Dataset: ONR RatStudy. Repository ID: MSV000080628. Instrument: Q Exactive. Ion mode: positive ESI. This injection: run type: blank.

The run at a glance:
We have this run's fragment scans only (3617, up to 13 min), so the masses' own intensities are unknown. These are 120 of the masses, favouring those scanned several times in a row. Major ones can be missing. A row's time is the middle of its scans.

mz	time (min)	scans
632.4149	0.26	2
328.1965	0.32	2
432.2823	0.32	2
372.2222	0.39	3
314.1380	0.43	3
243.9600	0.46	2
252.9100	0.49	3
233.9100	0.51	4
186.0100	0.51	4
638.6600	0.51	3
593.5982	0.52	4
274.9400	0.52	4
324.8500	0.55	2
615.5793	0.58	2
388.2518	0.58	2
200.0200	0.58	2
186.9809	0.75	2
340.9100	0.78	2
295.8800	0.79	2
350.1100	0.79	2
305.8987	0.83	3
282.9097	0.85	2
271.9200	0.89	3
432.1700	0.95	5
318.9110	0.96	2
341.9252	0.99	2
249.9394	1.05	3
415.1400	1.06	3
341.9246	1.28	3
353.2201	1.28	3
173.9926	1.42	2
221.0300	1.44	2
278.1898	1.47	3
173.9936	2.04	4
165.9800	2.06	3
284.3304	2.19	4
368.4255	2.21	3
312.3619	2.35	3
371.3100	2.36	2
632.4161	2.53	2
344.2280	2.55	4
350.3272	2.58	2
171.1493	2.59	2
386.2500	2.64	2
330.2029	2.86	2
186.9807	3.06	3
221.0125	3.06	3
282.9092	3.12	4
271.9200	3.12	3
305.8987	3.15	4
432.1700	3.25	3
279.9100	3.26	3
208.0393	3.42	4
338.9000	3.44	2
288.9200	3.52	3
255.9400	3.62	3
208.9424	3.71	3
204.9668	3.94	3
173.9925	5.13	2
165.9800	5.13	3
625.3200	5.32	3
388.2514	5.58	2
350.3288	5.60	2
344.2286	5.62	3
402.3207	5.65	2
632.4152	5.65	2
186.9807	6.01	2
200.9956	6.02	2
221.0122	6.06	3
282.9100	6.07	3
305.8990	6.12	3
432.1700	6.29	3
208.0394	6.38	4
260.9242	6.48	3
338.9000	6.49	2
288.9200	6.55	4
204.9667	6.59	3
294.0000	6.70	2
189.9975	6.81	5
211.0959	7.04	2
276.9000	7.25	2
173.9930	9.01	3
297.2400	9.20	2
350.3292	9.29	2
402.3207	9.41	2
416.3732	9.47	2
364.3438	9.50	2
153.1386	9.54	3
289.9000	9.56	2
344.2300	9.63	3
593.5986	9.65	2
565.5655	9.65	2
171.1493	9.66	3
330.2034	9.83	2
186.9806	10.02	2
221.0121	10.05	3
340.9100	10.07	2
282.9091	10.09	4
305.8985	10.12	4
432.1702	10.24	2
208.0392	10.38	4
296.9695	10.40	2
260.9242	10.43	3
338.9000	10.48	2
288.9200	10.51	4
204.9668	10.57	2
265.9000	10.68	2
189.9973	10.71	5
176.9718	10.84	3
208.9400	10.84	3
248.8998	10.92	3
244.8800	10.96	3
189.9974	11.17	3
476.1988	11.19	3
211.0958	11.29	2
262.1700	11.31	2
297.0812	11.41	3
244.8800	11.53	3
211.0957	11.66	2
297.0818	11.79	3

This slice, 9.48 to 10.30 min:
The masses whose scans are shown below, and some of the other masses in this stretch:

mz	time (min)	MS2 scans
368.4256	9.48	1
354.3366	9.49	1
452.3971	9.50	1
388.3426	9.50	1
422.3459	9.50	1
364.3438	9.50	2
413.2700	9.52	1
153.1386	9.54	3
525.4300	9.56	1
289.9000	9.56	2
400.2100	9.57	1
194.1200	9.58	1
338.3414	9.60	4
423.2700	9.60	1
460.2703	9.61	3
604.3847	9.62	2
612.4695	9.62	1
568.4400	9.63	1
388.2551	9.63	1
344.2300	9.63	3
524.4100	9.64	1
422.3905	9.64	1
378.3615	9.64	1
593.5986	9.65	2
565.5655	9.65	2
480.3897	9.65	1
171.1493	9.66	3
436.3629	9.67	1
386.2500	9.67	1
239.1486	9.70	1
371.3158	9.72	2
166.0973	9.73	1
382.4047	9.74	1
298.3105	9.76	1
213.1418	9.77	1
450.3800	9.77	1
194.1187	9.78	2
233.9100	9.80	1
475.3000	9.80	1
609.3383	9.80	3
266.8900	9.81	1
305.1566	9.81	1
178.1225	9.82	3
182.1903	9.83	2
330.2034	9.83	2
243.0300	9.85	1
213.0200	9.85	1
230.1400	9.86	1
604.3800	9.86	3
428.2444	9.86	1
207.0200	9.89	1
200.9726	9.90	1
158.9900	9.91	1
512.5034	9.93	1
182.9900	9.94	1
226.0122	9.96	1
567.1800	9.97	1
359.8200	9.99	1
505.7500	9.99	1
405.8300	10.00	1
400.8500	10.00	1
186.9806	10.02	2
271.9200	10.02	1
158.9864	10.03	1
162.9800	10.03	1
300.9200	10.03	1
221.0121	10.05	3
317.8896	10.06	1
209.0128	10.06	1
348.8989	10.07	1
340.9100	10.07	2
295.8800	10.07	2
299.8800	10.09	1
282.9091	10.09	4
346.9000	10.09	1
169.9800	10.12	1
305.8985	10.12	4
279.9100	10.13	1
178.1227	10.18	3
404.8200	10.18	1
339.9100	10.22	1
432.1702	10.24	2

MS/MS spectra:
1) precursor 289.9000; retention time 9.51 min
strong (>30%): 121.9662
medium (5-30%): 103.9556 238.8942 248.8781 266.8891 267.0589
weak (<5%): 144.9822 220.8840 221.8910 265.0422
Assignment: Reads as inorganic or metal-containing ion. Estimated probability 0.80.

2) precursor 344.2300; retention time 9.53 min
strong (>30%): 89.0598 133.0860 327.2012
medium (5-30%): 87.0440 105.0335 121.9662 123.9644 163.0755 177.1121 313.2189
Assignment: [M+NH4]+ of C14H30O8: heptaethylene glycol, OCCOCCOCCOCCOCCOCCOCCO, or an isomer much like it. Estimated probability 0.93. Class: Organooxygen compounds.
Candidates for C14H30O8 [M+NH4]+, with the chance of each:
- 0.45 heptaethylene glycol, OCCOCCOCCOCCOCCOCCOCCO
- 0.55 other
Peak formulas, by exact mass:
- m/z 327.2012 C14H31O8+ (NH3 lost)
- m/z 177.1121 C8H17O4+
- m/z 163.0755 C10H11O2+
- m/z 133.0860 C6H13O3+
- m/z 105.0335 C7H5O+
- m/z 89.0598 C4H9O2+
- m/z 87.0440 C4H7O2+

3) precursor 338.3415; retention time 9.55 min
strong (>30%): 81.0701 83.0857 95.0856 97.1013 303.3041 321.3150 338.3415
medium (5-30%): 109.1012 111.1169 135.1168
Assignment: Ion formula C22H44NO+; adduct and structure open. Estimated probability 1.00. Class: Fatty Acyls.
Peak formulas, by exact mass:
- m/z 338.3415 C22H44NO+ precursor
- m/z 321.3150 C22H41O+ (NH3 lost)
- m/z 303.3041 C22H39+ (H2O + NH3 lost)
- m/z 135.1168 C10H15+
- m/z 111.1169 C8H15+
- m/z 109.1012 C8H13+
- m/z 97.1013 C7H13+
- m/z 95.0856 C7H11+
- m/z 83.0857 C6H11+
- m/z 81.0701 C6H9+

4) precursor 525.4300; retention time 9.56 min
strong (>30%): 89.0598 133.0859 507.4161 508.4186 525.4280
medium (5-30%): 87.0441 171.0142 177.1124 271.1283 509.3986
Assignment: No confident match or formula.

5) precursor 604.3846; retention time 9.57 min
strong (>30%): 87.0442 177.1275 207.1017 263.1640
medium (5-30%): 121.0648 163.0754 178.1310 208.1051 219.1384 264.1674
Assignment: [M+NH4]+ of C34H50O8: Cc1cc(CCC(=O)OCCOCCOCCOC(=O)CCc2cc(C)c(O)c(C(C)(C)C)c2)cc(C(C)(C)C)c1O, or an isomer much like it. Estimated probability 0.94. Class: Benzene and substituted derivatives.
Candidates for C34H50O8 [M+NH4]+, with the chance of each:
- 0.43 Cc1cc(CCC(=O)OCCOCCOCCOC(=O)CCc2cc(C)c(O)c(C(C)(C)C)c2)cc(C(C)(C)C)c1O
- 0.57 other
Peak formulas, by exact mass:
- m/z 263.1640 C16H23O3+
- m/z 219.1384 C14H19O2+
- m/z 207.1017 C12H15O3+
- m/z 177.1275 C12H17O+
- m/z 163.0754 C10H11O2+
- m/z 121.0648 C8H9O+
- m/z 87.0442 C4H7O2+

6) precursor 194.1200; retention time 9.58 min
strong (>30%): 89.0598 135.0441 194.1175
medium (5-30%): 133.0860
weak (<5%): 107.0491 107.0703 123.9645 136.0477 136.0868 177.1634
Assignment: Ion formula C11H16NO2+; adduct and structure open. Estimated probability 0.91.
Peak formulas, by exact mass:
- m/z 194.1175 C11H16NO2+ precursor
- m/z 135.0441 C8H7O2+ (C3H9N lost)
- m/z 107.0491 C7H7O+ (C4H9NO lost)

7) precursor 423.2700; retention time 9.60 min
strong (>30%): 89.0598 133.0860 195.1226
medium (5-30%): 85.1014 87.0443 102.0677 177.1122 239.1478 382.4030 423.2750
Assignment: Formula candidates: C19H39N2O8+ 0.17.

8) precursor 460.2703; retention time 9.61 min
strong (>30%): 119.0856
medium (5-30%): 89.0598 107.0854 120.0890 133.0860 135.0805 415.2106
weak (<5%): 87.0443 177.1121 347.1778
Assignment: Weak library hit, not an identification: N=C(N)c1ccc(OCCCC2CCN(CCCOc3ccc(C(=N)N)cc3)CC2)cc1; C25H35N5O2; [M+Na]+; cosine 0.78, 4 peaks.

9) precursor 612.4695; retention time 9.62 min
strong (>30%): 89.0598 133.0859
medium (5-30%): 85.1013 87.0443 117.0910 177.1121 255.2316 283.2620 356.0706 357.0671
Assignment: Ion formula probably C31H66NO10+. Estimated probability 0.51.
Peak formulas, by exact mass:
- m/z 283.2620 C18H35O2+
- m/z 255.2316 C16H31O2+
- m/z 177.1121 C8H17O4+
- m/z 133.0859 C6H13O3+
- m/z 117.0910 C6H13O2+
- m/z 89.0598 C4H9O2+
- m/z 87.0443 C4H7O2+
- m/z 85.1013 C6H13+

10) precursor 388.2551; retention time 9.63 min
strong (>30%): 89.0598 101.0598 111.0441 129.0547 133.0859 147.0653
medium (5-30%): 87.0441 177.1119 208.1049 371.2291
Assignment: Likely magnesium adduct ion: MgC18H38NO6+. Estimated probability 0.58.

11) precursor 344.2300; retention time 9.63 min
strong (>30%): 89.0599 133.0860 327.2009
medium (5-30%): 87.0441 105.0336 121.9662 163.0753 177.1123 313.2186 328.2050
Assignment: [M+NH4]+ of C14H30O8: heptaethylene glycol, OCCOCCOCCOCCOCCOCCOCCO, or an isomer much like it. Estimated probability 0.95. Class: Organooxygen compounds.
Candidates for C14H30O8 [M+NH4]+, with the chance of each:
- 0.46 heptaethylene glycol, OCCOCCOCCOCCOCCOCCOCCO
- 0.54 other
Peak formulas, by exact mass:
- m/z 327.2009 C14H31O8+ (NH3 lost)
- m/z 177.1123 C8H17O4+
- m/z 163.0753 C10H11O2+
- m/z 133.0860 C6H13O3+
- m/z 105.0336 C7H5O+
- m/z 89.0599 C4H9O2+
- m/z 87.0441 C4H7O2+

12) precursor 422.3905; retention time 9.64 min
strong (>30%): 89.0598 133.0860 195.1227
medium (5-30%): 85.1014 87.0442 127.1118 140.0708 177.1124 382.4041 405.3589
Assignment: No annotation.

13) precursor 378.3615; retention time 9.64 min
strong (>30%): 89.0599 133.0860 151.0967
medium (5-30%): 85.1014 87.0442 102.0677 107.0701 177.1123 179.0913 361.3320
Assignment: Not annotated.

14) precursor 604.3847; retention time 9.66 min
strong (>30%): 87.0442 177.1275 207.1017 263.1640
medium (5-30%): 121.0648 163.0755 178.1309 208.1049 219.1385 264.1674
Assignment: [M+NH4]+ of C34H50O8: Cc1cc(CCC(=O)OCCOCCOCCOC(=O)CCc2cc(C)c(O)c(C(C)(C)C)c2)cc(C(C)(C)C)c1O, or an isomer much like it. Estimated probability 0.94. Class: Benzene and substituted derivatives.
Candidates for C34H50O8 [M+NH4]+, with the chance of each:
- 0.43 Cc1cc(CCC(=O)OCCOCCOCCOC(=O)CCc2cc(C)c(O)c(C(C)(C)C)c2)cc(C(C)(C)C)c1O
- 0.57 other
Peak formulas, by exact mass:
- m/z 263.1640 C16H23O3+
- m/z 219.1385 C14H19O2+
- m/z 207.1017 C12H15O3+
- m/z 177.1275 C12H17O+
- m/z 163.0755 C10H11O2+
- m/z 121.0648 C8H9O+
- m/z 87.0442 C4H7O2+

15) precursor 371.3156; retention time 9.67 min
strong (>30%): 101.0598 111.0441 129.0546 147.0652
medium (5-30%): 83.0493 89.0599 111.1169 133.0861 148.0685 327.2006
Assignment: Level 3: C22H42O4 | [M+H]+ | Di(2-ethylhexyl) adipate or isomer | CCCCC(CC)COC(=O)CCCCC(=O)OCC(CC)CCCC. Class: Lipids and lipid-like molecules > Fatty Acyls.
Peak formulas, by exact mass:
- m/z 147.0652 C6H11O4+
- m/z 129.0546 C6H9O3+
- m/z 111.0441 C6H7O2+
- m/z 101.0598 C5H9O2+
- m/z 83.0493 C5H7O+

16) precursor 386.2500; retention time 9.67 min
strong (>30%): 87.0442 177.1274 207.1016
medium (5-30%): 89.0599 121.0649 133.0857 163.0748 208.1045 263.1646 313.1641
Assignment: No confident match or formula.

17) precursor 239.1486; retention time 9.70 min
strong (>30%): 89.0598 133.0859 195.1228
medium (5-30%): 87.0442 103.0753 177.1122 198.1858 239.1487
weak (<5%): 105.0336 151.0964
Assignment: Likely pentaethylene glycol, OCCOCCOCCOCCOCCO (C10H22O6, [M+H]+). Estimated probability 0.76. Class: Organooxygen compounds.
Candidates for C10H22O6 [M+H]+, with the chance of each:
- 0.76 pentaethylene glycol, OCCOCCOCCOCCOCCO
- 0.24 other
Peak formulas, by exact mass:
- m/z 239.1487 C10H23O6+ precursor
- m/z 195.1228 C8H19O5+ (C2H4O lost)
- m/z 177.1122 C8H17O4+ (piece *CCOCCOCCOCCO)
- m/z 133.0859 C6H13O3+ (piece *CCOCCOCCO)
- m/z 105.0336 C7H5O+
- m/z 103.0753 C5H11O2+
- m/z 89.0598 C4H9O2+ (piece *CCOCCO)
- m/z 87.0442 C4H7O2+

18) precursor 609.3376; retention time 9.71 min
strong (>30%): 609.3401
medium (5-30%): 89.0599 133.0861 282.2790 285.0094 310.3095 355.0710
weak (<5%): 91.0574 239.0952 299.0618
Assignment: Ion formula C34H50NaO8+; adduct and structure open. This ion alone may not settle the call.

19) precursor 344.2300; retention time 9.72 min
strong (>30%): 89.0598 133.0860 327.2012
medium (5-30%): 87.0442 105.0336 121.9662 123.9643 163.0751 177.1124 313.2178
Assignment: [M+NH4]+ of C14H30O8: heptaethylene glycol, OCCOCCOCCOCCOCCOCCOCCO, or an isomer much like it. Estimated probability 0.93. Class: Organooxygen compounds.
Candidates for C14H30O8 [M+NH4]+, with the chance of each:
- 0.46 heptaethylene glycol, OCCOCCOCCOCCOCCOCCOCCO
- 0.54 other
Peak formulas, by exact mass:
- m/z 327.2012 C14H31O8+ (NH3 lost)
- m/z 177.1124 C8H17O4+
- m/z 163.0751 C10H11O2+
- m/z 133.0860 C6H13O3+
- m/z 105.0336 C7H5O+
- m/z 89.0598 C4H9O2+
- m/z 87.0442 C4H7O2+

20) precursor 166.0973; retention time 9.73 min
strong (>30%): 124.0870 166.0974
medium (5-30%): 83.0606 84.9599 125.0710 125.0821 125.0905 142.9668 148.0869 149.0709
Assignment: Likely formula C8H11N3O ([M+H]+, ion C8H12N3O+). Estimated probability 0.87.
Candidates for C8H11N3O [M+H]+, with the chance of each:
- 0.09 N-(2,5-dimethylpyrimidin-4-yl)acetamide, CC(=O)Nc1nc(C)ncc1C (in silico)
- 0.04 CC(=O)Nc1cnc(C)nc1C (in silico)
- 0.04 CC(=O)Nc1nc(C)cnc1C (in silico)
- 0.83 other
Peak formulas, by exact mass:
- m/z 166.0974 C8H12N3O+ precursor
- m/z 149.0709 C8H9N2O+ (NH3 lost)
- m/z 148.0869 C8H10N3+ (H2O lost)
- m/z 125.0710 C6H9N2O+ (C2H3N lost)
- m/z 124.0870 C6H10N3+ (C2H2O lost)
- m/z 83.0606 C4H7N2+ (C4H5NO lost)

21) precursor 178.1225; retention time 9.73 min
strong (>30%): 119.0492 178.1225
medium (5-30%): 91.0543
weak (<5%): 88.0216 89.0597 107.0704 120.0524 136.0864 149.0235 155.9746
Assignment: Ion formula C11H16NO+; adduct and structure open. Estimated probability 0.96.
Peak formulas, by exact mass:
- m/z 178.1225 C11H16NO+ precursor
- m/z 119.0492 C8H7O+ (C3H9N lost)
- m/z 91.0543 C7H7+ (C4H9NO lost)

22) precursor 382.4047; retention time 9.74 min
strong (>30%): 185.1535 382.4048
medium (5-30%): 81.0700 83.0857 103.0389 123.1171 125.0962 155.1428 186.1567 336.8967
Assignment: Ion formula probably C25H52NO+.

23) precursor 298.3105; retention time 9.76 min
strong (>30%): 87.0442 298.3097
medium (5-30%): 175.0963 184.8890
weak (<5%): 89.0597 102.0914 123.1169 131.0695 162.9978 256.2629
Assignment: Ion formula probably C19H40NO+.

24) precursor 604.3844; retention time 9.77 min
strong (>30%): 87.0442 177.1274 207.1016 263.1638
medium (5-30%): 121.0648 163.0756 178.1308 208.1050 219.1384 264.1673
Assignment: [M+NH4]+ of C34H50O8: Cc1cc(CCC(=O)OCCOCCOCCOC(=O)CCc2cc(C)c(O)c(C(C)(C)C)c2)cc(C(C)(C)C)c1O, or an isomer much like it. Estimated probability 0.94. Class: Benzene and substituted derivatives.
Candidates for C34H50O8 [M+NH4]+, with the chance of each:
- 0.43 Cc1cc(CCC(=O)OCCOCCOCCOC(=O)CCc2cc(C)c(O)c(C(C)(C)C)c2)cc(C(C)(C)C)c1O
- 0.57 other
Peak formulas, by exact mass:
- m/z 263.1638 C16H23O3+
- m/z 219.1384 C14H19O2+
- m/z 207.1016 C12H15O3+
- m/z 177.1274 C12H17O+
- m/z 163.0756 C10H11O2+
- m/z 121.0648 C8H9O+
- m/z 87.0442 C4H7O2+

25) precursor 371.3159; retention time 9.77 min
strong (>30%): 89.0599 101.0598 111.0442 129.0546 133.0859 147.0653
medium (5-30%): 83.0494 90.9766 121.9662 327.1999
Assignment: Likely formula C22H42O4 ([M+H]+, ion C22H43O4+). Estimated probability 0.95. Class: Fatty Acyls.
Peak formulas, by exact mass:
- m/z 147.0653 C6H11O4+
- m/z 129.0546 C6H9O3+
- m/z 111.0442 C6H7O2+
- m/z 101.0598 C5H9O2+
- m/z 83.0494 C5H7O+

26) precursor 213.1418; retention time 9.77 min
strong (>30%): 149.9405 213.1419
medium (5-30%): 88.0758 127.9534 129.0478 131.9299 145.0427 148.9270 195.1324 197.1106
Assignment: Mass differences fit H2O to 195.1324.

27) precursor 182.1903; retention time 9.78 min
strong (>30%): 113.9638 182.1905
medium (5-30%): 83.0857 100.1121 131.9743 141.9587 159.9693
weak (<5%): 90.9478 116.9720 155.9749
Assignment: Ion formula C12H24N+; adduct and structure open. Much of the strong signal is not assigned to this ion.

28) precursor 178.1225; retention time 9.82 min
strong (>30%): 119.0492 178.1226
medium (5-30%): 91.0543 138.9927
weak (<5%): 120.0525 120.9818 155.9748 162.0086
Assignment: Ion formula C11H16NO+; adduct and structure open. Estimated probability 0.94.
Peak formulas, by exact mass:
- m/z 178.1226 C11H16NO+ precursor
- m/z 119.0492 C8H7O+ (C3H9N lost)
- m/z 91.0543 C7H7+ (C4H9NO lost)

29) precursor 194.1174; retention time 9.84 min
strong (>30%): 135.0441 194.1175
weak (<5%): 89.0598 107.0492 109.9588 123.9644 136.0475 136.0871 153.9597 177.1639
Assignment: Ion formula C11H16NO2+; adduct and structure open. Estimated probability 0.99.
Peak formulas, by exact mass:
- m/z 194.1175 C11H16NO2+ precursor
- m/z 135.0441 C8H7O2+ (C3H9N lost)
- m/z 107.0492 C7H7O+ (C4H9NO lost)

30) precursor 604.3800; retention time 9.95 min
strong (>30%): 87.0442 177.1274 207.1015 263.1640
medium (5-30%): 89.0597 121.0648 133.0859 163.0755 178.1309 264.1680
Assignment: [M+NH4]+ of C34H50O8: Cc1cc(CCC(=O)OCCOCCOCCOC(=O)CCc2cc(C)c(O)c(C(C)(C)C)c2)cc(C(C)(C)C)c1O, or an isomer much like it. Estimated probability 0.94. Class: Benzene and substituted derivatives.
Candidates for C34H50O8 [M+NH4]+, with the chance of each:
- 0.42 Cc1cc(CCC(=O)OCCOCCOCCOC(=O)CCc2cc(C)c(O)c(C(C)(C)C)c2)cc(C(C)(C)C)c1O
- 0.58 other
Peak formulas, by exact mass:
- m/z 263.1640 C16H23O3+
- m/z 207.1015 C12H15O3+
- m/z 177.1274 C12H17O+
- m/z 163.0755 C10H11O2+
- m/z 121.0648 C8H9O+
- m/z 87.0442 C4H7O2+

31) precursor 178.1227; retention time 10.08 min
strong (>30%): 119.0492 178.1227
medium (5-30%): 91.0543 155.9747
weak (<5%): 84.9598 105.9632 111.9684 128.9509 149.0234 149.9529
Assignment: Ion formula C11H16NO+; adduct and structure open. Estimated probability 0.99.
Peak formulas, by exact mass:
- m/z 178.1227 C11H16NO+ precursor
- m/z 119.0492 C8H7O+ (C3H9N lost)
- m/z 91.0543 C7H7+ (C4H9NO lost)

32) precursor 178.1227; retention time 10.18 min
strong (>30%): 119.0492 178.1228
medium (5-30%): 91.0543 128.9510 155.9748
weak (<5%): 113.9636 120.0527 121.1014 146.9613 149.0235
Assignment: Ion formula C11H16NO+; adduct and structure open. Estimated probability 0.99.
Peak formulas, by exact mass:
- m/z 178.1228 C11H16NO+ precursor
- m/z 121.1014 C9H13+ (C2H3NO lost)
- m/z 119.0492 C8H7O+ (C3H9N lost)
- m/z 91.0543 C7H7+ (C4H9NO lost)

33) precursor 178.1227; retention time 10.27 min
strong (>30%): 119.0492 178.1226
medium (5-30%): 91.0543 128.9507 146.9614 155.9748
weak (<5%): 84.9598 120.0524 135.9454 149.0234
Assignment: Ion formula C11H16NO+; adduct and structure open. Estimated probability 0.99.
Peak formulas, by exact mass:
- m/z 178.1226 C11H16NO+ precursor
- m/z 119.0492 C8H7O+ (C3H9N lost)
- m/z 91.0543 C7H7+ (C4H9NO lost)

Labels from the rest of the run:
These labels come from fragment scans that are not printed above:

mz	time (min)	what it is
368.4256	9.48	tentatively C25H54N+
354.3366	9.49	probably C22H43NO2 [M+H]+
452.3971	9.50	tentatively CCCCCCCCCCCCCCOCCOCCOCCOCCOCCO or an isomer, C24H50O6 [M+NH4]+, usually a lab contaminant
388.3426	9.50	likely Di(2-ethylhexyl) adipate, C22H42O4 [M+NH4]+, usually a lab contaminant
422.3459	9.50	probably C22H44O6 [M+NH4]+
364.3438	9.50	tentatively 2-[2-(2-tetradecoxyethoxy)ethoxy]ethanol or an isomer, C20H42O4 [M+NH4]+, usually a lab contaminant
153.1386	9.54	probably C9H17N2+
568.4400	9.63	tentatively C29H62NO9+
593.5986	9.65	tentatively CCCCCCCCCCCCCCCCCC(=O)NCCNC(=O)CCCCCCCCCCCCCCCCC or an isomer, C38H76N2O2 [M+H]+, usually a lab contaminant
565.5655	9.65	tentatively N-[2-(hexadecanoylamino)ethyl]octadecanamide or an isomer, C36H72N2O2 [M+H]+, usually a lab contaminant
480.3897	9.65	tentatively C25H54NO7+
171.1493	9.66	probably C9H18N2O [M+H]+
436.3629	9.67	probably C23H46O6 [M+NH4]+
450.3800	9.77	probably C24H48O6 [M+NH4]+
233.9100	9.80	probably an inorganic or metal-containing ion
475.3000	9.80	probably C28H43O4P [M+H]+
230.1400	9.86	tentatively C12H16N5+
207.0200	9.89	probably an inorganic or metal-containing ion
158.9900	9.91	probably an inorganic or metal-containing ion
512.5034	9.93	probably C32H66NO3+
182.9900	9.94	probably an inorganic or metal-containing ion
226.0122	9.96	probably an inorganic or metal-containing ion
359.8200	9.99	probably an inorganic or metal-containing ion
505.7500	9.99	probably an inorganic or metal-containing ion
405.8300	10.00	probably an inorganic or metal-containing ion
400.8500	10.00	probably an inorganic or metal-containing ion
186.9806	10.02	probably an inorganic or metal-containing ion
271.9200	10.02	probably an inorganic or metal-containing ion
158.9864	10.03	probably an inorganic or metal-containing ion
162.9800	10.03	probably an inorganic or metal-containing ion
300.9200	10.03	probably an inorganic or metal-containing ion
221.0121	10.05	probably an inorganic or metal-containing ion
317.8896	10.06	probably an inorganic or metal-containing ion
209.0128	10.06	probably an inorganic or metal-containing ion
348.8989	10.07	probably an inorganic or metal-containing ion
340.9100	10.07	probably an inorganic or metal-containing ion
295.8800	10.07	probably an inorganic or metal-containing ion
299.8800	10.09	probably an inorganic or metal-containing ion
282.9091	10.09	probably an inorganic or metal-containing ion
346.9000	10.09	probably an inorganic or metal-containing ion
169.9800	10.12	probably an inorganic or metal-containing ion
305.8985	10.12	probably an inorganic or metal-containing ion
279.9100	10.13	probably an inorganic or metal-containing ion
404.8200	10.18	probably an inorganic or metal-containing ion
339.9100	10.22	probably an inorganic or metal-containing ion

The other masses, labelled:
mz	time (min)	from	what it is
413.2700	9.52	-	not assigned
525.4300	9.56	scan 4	not assigned
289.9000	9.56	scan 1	probably an inorganic or metal-containing ion
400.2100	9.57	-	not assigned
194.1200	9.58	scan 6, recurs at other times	C11H16NO2+ (perhaps background, or a peak's tail)
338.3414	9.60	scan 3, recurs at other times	C22H44NO+ (perhaps background, or a peak's tail)
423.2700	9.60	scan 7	not assigned
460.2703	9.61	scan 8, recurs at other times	not assigned (perhaps background, or a peak's tail)
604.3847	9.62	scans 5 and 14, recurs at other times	Cc1cc(CCC(=O)OCCOCCOCCOC(=O)CCc2cc(C)c(O)c(C(C)(C)C)c2)cc(C(C)(C)C)c1O or an isomer, C34H50O8 [M+NH4]+, usually a lab contaminant (perhaps background, or a peak's tail)
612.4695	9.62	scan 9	tentatively C31H66NO10+
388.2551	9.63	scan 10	probably a magnesium adduct ion
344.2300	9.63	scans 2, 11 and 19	heptaethylene glycol or an isomer, C14H30O8 [M+NH4]+, usually a lab contaminant
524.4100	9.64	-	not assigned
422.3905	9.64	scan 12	not assigned
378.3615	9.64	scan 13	not assigned
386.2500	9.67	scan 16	not assigned
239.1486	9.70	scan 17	likely pentaethylene glycol, C10H22O6 [M+H]+, usually a lab contaminant
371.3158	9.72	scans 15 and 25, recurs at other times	tentatively Di(2-ethylhexyl) adipate or an isomer, C22H42O4 [M+H]+, usually a lab contaminant (perhaps background, or a peak's tail)
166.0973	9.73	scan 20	probably C8H11N3O [M+H]+
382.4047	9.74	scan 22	tentatively C25H52NO+
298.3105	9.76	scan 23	tentatively C19H40NO+
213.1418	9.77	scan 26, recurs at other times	not assigned (perhaps background, or a peak's tail)
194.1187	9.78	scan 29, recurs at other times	C11H16NO2+ (perhaps background, or a peak's tail)
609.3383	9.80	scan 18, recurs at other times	probably C34H50NaO8+ (perhaps background, or a peak's tail)
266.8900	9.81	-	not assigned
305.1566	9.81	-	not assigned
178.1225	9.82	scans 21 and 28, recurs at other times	C11H16NO+ (perhaps background, or a peak's tail)
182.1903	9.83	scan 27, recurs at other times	probably C12H24N+ (the spectrum may be mixed) (perhaps background, or a peak's tail)
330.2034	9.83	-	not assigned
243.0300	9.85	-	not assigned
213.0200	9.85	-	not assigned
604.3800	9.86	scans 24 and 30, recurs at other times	Cc1cc(CCC(=O)OCCOCCOCCOC(=O)CCc2cc(C)c(O)c(C(C)(C)C)c2)cc(C(C)(C)C)c1O or an isomer, C34H50O8 [M+NH4]+, usually a lab contaminant (perhaps background, or a peak's tail)
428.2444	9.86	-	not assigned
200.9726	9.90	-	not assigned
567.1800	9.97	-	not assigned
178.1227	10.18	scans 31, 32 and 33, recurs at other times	C11H16NO+ (perhaps background, or a peak's tail)
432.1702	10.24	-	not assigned